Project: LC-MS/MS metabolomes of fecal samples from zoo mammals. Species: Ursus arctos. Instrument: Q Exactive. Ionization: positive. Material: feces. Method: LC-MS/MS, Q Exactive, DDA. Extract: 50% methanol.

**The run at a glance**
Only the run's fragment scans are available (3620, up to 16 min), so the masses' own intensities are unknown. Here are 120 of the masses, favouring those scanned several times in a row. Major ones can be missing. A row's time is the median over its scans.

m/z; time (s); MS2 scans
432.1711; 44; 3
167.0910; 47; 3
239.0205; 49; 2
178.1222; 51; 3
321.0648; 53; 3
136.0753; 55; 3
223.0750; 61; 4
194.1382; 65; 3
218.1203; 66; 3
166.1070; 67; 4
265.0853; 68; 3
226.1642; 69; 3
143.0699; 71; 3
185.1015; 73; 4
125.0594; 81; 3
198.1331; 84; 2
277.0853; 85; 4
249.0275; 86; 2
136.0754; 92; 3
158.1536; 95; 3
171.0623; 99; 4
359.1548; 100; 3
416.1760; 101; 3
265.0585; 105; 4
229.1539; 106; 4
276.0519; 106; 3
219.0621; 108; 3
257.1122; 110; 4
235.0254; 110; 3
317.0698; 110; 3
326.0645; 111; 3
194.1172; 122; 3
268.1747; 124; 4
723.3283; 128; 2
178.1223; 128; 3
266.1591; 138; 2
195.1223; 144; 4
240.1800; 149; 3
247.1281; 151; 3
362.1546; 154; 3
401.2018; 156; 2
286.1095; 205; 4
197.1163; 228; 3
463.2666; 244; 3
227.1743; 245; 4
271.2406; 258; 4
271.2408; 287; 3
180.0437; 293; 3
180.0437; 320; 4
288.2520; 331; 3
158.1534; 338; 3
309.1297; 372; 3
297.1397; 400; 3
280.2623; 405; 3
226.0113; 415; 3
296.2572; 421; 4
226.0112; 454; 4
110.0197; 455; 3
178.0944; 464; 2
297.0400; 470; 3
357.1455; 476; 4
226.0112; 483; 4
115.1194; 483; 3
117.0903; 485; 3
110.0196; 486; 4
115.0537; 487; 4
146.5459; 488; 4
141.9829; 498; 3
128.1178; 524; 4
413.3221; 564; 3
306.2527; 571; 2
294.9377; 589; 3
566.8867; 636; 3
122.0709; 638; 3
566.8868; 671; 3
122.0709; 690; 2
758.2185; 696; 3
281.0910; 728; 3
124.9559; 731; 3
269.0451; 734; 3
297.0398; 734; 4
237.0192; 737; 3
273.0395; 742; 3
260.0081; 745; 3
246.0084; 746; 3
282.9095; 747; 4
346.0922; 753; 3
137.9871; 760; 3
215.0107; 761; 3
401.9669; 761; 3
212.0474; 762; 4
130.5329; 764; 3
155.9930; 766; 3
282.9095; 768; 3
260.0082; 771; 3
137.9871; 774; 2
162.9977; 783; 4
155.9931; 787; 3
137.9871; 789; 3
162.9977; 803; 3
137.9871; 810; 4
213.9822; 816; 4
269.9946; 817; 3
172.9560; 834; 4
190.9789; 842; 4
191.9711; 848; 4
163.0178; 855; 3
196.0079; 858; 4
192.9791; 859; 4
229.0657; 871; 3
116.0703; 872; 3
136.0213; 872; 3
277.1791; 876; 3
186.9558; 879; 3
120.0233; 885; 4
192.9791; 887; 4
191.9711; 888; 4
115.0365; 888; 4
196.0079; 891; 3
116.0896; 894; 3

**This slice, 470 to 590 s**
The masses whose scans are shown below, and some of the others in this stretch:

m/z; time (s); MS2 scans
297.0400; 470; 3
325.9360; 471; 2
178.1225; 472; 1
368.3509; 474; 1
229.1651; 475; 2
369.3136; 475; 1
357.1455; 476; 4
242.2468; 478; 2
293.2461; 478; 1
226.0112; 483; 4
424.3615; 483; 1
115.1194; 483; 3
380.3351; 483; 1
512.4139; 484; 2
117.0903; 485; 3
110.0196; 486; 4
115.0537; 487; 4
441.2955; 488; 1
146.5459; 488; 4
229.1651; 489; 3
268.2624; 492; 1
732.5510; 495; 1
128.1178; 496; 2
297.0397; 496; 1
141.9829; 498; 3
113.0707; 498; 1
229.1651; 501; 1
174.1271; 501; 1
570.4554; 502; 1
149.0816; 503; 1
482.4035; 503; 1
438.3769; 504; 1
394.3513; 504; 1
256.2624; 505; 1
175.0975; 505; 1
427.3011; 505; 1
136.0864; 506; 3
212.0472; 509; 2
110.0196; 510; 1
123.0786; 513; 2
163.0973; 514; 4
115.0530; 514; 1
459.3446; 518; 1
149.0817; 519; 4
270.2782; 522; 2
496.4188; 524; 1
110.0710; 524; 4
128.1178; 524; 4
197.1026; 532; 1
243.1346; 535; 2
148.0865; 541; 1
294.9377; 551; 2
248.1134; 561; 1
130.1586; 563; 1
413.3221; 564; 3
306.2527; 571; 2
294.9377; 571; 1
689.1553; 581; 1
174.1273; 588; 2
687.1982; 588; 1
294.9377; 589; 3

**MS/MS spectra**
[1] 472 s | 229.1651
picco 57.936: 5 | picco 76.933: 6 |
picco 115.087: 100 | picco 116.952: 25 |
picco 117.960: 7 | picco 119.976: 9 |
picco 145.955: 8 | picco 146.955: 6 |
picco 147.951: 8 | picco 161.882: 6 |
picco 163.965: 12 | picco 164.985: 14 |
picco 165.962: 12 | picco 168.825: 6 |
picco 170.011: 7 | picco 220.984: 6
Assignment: Composition C10H21N4O2+; not identified further.
Peak assignments: 115.087 C5H11N2O+

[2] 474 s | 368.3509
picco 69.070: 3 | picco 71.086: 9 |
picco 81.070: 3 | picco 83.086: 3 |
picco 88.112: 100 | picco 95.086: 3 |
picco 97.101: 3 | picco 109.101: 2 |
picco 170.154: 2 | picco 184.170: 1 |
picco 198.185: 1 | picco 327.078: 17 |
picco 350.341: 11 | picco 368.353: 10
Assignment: Likely formula C23H45NO2 ([M+H]+, ion C23H46NO2+).
Peak assignments: 71.086 C5H11+; 88.112 C5H14N+; 350.341 C23H44NO+ (loss of H2O); 368.353 C23H46NO2+ precursor

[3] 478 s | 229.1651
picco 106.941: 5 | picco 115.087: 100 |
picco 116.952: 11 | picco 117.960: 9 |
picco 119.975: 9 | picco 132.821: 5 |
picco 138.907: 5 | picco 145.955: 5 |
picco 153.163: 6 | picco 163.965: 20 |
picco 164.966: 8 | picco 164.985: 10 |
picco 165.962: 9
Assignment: Composition C10H21N4O2+; not identified further.
Peak assignments: 115.087 C5H11N2O+

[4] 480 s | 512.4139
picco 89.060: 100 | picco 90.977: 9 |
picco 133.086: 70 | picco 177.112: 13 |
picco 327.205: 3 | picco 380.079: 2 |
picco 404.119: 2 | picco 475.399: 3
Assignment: Likely formula C26H54O8 ([M+NH4]+, ion C26H58NO8+).
Peak assignments: 89.060 C4H9O2+; 133.086 C6H13O3+; 177.112 C8H17O4+

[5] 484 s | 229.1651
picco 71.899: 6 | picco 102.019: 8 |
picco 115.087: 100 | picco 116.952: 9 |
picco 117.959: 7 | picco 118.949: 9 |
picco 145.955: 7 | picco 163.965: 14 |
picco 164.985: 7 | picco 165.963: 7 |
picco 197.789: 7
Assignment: Composition C10H21N4O2+; not identified further.
Peak assignments: 115.087 C5H11N2O+

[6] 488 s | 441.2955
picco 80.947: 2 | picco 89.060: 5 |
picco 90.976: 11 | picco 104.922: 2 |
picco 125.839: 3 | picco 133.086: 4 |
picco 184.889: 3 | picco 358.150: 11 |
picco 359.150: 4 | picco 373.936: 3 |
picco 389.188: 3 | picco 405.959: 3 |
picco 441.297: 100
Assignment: Low-mass fragments fit 133.086 C6H13O3+, 89.060 C4H9O2+. Possible markers: 133.086 (polyethylene glycol unit), 89.060 (polyethylene glycol unit). No confident formula. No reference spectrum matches.

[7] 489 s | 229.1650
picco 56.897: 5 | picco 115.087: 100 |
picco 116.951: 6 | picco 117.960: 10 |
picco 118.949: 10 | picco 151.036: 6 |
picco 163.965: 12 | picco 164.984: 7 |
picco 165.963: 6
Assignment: Composition C10H21N4O2+; not identified further.
Peak assignments: 115.087 C5H11N2O+

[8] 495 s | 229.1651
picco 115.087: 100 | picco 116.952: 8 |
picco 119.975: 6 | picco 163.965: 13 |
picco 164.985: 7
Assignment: Composition C10H21N4O2+; not identified further.
Peak assignments: 115.087 C5H11N2O+

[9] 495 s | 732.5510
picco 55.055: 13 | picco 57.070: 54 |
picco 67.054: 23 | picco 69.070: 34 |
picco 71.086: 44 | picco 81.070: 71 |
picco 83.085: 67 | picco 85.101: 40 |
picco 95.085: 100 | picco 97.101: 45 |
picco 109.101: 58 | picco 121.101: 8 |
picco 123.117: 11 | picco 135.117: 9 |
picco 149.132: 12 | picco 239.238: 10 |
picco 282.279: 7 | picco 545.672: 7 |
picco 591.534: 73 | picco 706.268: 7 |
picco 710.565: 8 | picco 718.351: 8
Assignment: phosphatidylethanolamine; PE 35:1; C40H78NO8P; [M+H]+.
Peak assignments: 55.055 C4H7+; 57.070 C4H9+; 67.054 C5H7+; 69.070 C5H9+; 71.086 C5H11+; 81.070 C6H9+; 83.085 C6H11+; 85.101 C6H13+; 95.085 C7H11+; 97.101 C7H13+; 109.101 C8H13+; 121.101 C9H13+; 123.117 C9H15+; 135.117 C10H15+; 149.132 C11H17+; 239.238 C16H31O+; 282.279 C18H36NO+; 591.534 C38H71O4+

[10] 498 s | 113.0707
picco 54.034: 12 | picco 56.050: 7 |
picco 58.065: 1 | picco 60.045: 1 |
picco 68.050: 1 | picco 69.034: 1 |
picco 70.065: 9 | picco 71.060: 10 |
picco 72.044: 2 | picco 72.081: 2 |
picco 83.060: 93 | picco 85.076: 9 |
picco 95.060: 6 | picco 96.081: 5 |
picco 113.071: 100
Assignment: Composition C5H9N2O+; not identified further.
Peak assignments: 54.034 C3H4N+ (loss of C2H5NO); 56.050 C3H6N+ (loss of C2H3NO); 70.065 C4H8N+ (loss of HNCO); 71.060 C3H7N2+ (loss of C2H2O); 83.060 C4H7N2+ (loss of CH2O); 85.076 C4H9N2+ (loss of CO); 95.060 C5H7N2+ (loss of H2O); 113.071 C5H9N2O+ precursor

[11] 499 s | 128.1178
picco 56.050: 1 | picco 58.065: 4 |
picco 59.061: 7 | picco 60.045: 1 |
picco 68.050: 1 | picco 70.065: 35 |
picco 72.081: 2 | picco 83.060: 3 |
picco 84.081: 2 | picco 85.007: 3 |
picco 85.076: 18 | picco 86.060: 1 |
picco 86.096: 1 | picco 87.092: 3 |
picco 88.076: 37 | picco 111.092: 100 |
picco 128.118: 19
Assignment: Composition C6H14N3+; not identified further.
Ranked candidates for C6H13N3 [M+H]+: 2-(2-methyl-4,5-dihydroimidazol-1-yl)ethanamine, CC1=NCCN1CCN 0.23; (2-methyl-1,4,5,6-tetrahydropyrimidin-6-yl)methanamine, CC1=NCCC(CN)N1 0.12; not listed 0.65
Peak assignments: 58.065 C3H8N+ (loss of C3H6N2); 59.061 C2H7N2+ (loss of C4H7N); 70.065 C4H8N+ (loss of C2H6N2); 85.076 C4H9N2+ (loss of C2H5N); 111.092 C6H11N2+ (loss of NH3); 128.118 C6H14N3+ precursor

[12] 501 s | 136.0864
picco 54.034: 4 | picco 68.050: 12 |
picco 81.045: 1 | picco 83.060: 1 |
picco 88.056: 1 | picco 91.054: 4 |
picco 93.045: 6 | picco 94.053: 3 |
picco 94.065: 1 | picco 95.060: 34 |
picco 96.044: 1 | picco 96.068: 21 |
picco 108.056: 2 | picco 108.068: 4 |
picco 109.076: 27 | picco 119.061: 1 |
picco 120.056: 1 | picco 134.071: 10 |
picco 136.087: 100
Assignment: Composition C7H10N3+; not identified further.
Peak assignments: 54.034 C3H4N+ (loss of C4H6N2); 68.050 C4H6N+ (loss of C3H4N2); 81.045 C4H5N2+ (loss of C3H5N); 93.045 C5H5N2+ (loss of C2H5N); 95.060 C5H7N2+ (loss of C2H3N); 108.056 C5H6N3+ (loss of C2H4); 108.068 C6H8N2+•; 109.076 C6H9N2+ (loss of HCN); 136.087 C7H10N3+ precursor

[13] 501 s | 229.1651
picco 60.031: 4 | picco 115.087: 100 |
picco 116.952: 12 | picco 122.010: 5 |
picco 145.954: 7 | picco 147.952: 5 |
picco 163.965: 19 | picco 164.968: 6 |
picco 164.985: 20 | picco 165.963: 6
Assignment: Composition C10H21N4O2+; not identified further.
Peak assignments: 115.087 C5H11N2O+

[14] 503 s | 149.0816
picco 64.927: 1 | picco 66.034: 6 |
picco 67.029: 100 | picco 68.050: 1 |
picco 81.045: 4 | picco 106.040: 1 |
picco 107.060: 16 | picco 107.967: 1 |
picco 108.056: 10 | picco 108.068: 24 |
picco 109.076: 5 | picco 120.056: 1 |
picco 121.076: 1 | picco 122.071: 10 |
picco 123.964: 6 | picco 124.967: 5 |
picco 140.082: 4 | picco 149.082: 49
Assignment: Composition C7H9N4+; not identified further.
Peak assignments: 66.034 C4H4N+ (loss of C3H5N3); 67.029 C3H3N2+ (loss of C4H6N2); 107.060 C6H7N2+ (loss of CH2N2); 108.056 C5H6N3+ (loss of C2H3N); 108.068 C6H8N2+•; 109.076 C6H9N2+ (loss of CN2); 122.071 C6H8N3+ (loss of HCN); 149.082 C7H9N4+ precursor

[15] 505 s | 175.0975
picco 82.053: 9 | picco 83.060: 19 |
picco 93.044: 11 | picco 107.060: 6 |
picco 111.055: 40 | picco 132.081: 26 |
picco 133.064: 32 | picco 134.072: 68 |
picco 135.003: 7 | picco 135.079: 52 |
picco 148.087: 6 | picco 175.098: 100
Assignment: Composition C9H11N4+; not identified further.
Peak assignments: 83.060 C4H7N2+ (loss of C5H4N2); 93.044 C5H5N2+ (loss of C4H6N2); 107.060 C6H7N2+ (loss of C3H4N2); 133.064 C7H7N3+•; 134.072 C7H8N3+ (loss of C2H3N); 135.079 C7H9N3+•; 148.087 C8H10N3+ (loss of HCN); 175.098 C9H11N4+ precursor

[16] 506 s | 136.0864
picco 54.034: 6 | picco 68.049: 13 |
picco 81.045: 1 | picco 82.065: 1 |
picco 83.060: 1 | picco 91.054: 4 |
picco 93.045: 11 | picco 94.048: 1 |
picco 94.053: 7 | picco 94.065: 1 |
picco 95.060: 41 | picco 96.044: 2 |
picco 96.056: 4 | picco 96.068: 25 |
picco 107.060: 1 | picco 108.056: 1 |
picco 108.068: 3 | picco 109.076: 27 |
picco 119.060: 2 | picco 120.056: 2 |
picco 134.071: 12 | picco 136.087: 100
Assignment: Composition C7H10N3+; not identified further.
Peak assignments: 54.034 C3H4N+ (loss of C4H6N2); 68.049 C4H6N+ (loss of C3H4N2); 93.045 C5H5N2+ (loss of C2H5N); 94.053 C5H6N2+•; 95.060 C5H7N2+ (loss of C2H3N); 96.056 C4H6N3+ (loss of C3H4); 109.076 C6H9N2+ (loss of HCN); 120.056 C6H6N3+ (loss of CH4); 136.087 C7H10N3+ precursor

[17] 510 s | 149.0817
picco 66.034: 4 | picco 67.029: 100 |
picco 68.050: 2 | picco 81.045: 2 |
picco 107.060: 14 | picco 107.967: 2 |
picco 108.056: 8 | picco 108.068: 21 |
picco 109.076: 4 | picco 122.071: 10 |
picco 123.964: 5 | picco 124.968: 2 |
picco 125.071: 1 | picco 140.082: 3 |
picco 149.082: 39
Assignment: Composition C7H9N4+; not identified further.
Peak assignments: 66.034 C4H4N+ (loss of C3H5N3); 67.029 C3H3N2+ (loss of C4H6N2); 107.060 C6H7N2+ (loss of CH2N2); 108.056 C5H6N3+ (loss of C2H3N); 108.068 C6H8N2+•; 109.076 C6H9N2+ (loss of CN2); 122.071 C6H8N3+ (loss of HCN); 149.082 C7H9N4+ precursor

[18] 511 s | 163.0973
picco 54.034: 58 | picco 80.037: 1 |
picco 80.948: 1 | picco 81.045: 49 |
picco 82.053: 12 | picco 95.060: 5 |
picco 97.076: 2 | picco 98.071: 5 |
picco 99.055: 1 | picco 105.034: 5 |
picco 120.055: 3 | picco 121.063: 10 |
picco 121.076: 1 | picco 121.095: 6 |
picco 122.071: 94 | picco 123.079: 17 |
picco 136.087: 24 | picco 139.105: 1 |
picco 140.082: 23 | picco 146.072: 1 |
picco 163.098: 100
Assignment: Composition C8H11N4+; not identified further.
Peak assignments: 54.034 C3H4N+; 81.045 C4H5N2+ (loss of C4H6N2); 95.060 C5H7N2+ (loss of C3H4N2); 98.071 C4H8N3+ (loss of C4H3N); 121.063 C6H7N3+•; 122.071 C6H8N3+ (loss of C2H3N); 123.079 C6H9N3+•; 136.087 C7H10N3+ (loss of HCN); 163.098 C8H11N4+ precursor

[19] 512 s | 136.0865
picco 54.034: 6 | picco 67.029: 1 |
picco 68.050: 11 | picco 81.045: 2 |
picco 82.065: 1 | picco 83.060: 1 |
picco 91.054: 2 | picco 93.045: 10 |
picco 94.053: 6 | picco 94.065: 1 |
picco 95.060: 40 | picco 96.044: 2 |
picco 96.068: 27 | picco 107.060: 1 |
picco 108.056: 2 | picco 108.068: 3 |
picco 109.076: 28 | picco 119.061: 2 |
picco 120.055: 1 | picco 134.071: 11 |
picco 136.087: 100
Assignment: Composition C7H10N3+; not identified further.
Peak assignments: 54.034 C3H4N+ (loss of C4H6N2); 68.050 C4H6N+ (loss of C3H4N2); 81.045 C4H5N2+ (loss of C3H5N); 93.045 C5H5N2+ (loss of C2H5N); 94.053 C5H6N2+•; 95.060 C5H7N2+ (loss of C2H3N); 109.076 C6H9N2+ (loss of HCN); 136.087 C7H10N3+ precursor

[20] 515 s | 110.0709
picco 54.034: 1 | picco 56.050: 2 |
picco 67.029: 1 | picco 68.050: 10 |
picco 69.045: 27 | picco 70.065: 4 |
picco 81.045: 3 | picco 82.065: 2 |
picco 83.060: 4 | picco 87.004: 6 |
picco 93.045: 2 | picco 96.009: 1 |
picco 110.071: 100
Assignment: Composition C5H8N3+; not identified further.
Peak assignments: 56.050 C3H6N+ (loss of C2H2N2); 68.050 C4H6N+ (loss of CH2N2); 69.045 C3H5N2+ (loss of C2H3N); 70.065 C4H8N+ (loss of CN2); 81.045 C4H5N2+ (loss of CH3N); 83.060 C4H7N2+ (loss of HCN); 93.045 C5H5N2+ (loss of NH3); 110.071 C5H8N3+ precursor

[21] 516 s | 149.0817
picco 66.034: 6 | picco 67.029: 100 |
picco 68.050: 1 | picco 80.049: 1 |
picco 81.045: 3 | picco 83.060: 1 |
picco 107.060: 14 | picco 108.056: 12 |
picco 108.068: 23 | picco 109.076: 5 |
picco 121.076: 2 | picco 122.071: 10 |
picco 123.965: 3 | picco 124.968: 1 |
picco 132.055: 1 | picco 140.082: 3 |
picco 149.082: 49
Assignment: Composition C7H9N4+; not identified further.
Peak assignments: 66.034 C4H4N+ (loss of C3H5N3); 67.029 C3H3N2+ (loss of C4H6N2); 107.060 C6H7N2+ (loss of CH2N2); 108.056 C5H6N3+ (loss of C2H3N); 108.068 C6H8N2+•; 109.076 C6H9N2+ (loss of CN2); 122.071 C6H8N3+ (loss of HCN); 149.082 C7H9N4+ precursor

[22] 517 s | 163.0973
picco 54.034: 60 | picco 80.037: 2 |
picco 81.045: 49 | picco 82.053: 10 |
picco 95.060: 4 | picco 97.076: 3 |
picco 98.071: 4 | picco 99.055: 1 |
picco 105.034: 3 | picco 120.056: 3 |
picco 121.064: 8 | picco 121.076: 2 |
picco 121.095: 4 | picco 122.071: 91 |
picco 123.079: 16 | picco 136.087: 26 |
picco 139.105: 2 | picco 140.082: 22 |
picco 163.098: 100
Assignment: Composition C8H11N4+; not identified further.
Peak assignments: 54.034 C3H4N+; 81.045 C4H5N2+ (loss of C4H6N2); 95.060 C5H7N2+ (loss of C3H4N2); 98.071 C4H8N3+ (loss of C4H3N); 122.071 C6H8N3+ (loss of C2H3N); 123.079 C6H9N3+•; 136.087 C7H10N3+ (loss of HCN); 163.098 C8H11N4+ precursor

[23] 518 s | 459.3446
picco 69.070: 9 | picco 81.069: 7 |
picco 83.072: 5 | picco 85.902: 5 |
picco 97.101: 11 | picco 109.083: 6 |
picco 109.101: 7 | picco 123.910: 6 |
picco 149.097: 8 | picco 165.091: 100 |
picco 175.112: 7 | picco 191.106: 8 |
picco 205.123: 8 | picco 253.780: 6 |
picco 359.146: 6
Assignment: Likely formula C29H46O4 ([M+H]+, ion C29H47O4+). Class: Prenol lipids.
Ranked candidates for C29H46O4 [M+H]+: CC(=CCCC(C)CCCC(C)CCCC1(C)CCc2c(C)c(O)c(C)c(C)c2O1)C(=O)O (in silico) 0.09; Cc1c(C)c2c(c(C=O)c1O)CCC(C)(C(=O)CCC(C)CCCC(C)CCCC(C)C)O2 0.07; Cc1c(C)c2c(c(C)c1OCCCCC(=O)O)CCC(C)(C=CCC(C)CCCC(C)C)O2 0.04; not listed 0.80
Peak assignments: 69.070 C5H9+; 81.069 C6H9+; 97.101 C7H13+; 109.101 C8H13+; 165.091 C10H13O2+; 175.112 C12H15O+; 191.106 C12H15O2+; 205.123 C13H17O2+

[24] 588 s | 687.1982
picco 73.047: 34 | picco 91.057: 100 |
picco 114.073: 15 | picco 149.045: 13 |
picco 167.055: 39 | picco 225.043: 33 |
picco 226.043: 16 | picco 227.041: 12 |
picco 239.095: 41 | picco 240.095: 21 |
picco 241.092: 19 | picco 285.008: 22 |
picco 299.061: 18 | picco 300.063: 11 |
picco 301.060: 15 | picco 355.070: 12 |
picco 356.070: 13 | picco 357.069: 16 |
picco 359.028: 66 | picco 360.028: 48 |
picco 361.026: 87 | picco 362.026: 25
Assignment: Likely siloxane background ion.

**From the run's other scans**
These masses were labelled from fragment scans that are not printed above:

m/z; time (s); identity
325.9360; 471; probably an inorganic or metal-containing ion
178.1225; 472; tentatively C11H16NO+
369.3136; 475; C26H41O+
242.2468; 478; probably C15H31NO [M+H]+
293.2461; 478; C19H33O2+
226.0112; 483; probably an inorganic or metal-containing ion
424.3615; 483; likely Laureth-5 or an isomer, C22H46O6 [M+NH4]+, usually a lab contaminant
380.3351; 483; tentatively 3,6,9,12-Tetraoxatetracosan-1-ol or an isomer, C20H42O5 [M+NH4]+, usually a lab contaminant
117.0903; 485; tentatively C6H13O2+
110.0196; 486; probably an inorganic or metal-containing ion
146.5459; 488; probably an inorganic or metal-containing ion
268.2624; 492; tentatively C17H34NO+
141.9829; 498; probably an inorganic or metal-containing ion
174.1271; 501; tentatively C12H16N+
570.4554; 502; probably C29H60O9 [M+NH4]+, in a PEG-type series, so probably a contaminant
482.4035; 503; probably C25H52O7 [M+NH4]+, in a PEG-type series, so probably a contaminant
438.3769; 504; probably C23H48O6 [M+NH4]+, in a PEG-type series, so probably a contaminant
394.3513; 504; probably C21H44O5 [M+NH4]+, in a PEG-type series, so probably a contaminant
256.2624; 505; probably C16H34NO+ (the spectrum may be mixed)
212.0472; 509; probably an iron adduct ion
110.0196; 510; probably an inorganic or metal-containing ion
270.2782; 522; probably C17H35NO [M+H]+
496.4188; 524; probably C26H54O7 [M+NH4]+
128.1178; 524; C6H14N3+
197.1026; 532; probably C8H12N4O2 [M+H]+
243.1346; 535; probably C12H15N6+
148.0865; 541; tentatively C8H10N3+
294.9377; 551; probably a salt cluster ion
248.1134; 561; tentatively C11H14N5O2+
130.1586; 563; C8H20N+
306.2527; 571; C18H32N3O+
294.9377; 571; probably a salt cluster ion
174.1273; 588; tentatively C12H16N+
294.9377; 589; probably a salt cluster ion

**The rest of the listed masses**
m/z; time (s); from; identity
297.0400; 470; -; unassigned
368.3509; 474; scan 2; probably C23H45NO2 [M+H]+
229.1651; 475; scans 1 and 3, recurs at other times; C10H21N4O2+ (perhaps background, or a peak's tail)
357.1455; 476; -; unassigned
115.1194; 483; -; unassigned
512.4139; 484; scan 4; probably C26H54O8 [M+NH4]+
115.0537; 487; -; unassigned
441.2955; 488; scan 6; unassigned
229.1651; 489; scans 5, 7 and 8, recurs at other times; C10H21N4O2+ (perhaps background, or a peak's tail)
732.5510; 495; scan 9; PE 35:1, C40H78NO8P [M+H]+
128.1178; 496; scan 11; C6H14N3+
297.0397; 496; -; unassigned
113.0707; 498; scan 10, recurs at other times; C5H9N2O+ (perhaps background, or a peak's tail)
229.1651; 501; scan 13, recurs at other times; C10H21N4O2+ (perhaps background, or a peak's tail)
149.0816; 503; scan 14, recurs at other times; C7H9N4+ (perhaps background, or a peak's tail)
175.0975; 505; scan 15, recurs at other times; C9H11N4+ (perhaps background, or a peak's tail)
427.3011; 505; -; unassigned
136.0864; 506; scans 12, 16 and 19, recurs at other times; C7H10N3+ (perhaps background, or a peak's tail)
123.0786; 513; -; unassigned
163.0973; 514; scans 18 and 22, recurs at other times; C8H11N4+ (perhaps background, or a peak's tail)
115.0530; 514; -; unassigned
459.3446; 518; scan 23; probably C29H46O4 [M+H]+
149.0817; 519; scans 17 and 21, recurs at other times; C7H9N4+ (perhaps background, or a peak's tail)
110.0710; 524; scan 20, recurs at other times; C5H8N3+ (perhaps background, or a peak's tail)
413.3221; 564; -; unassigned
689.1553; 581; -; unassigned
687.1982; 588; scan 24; probably a siloxane background ion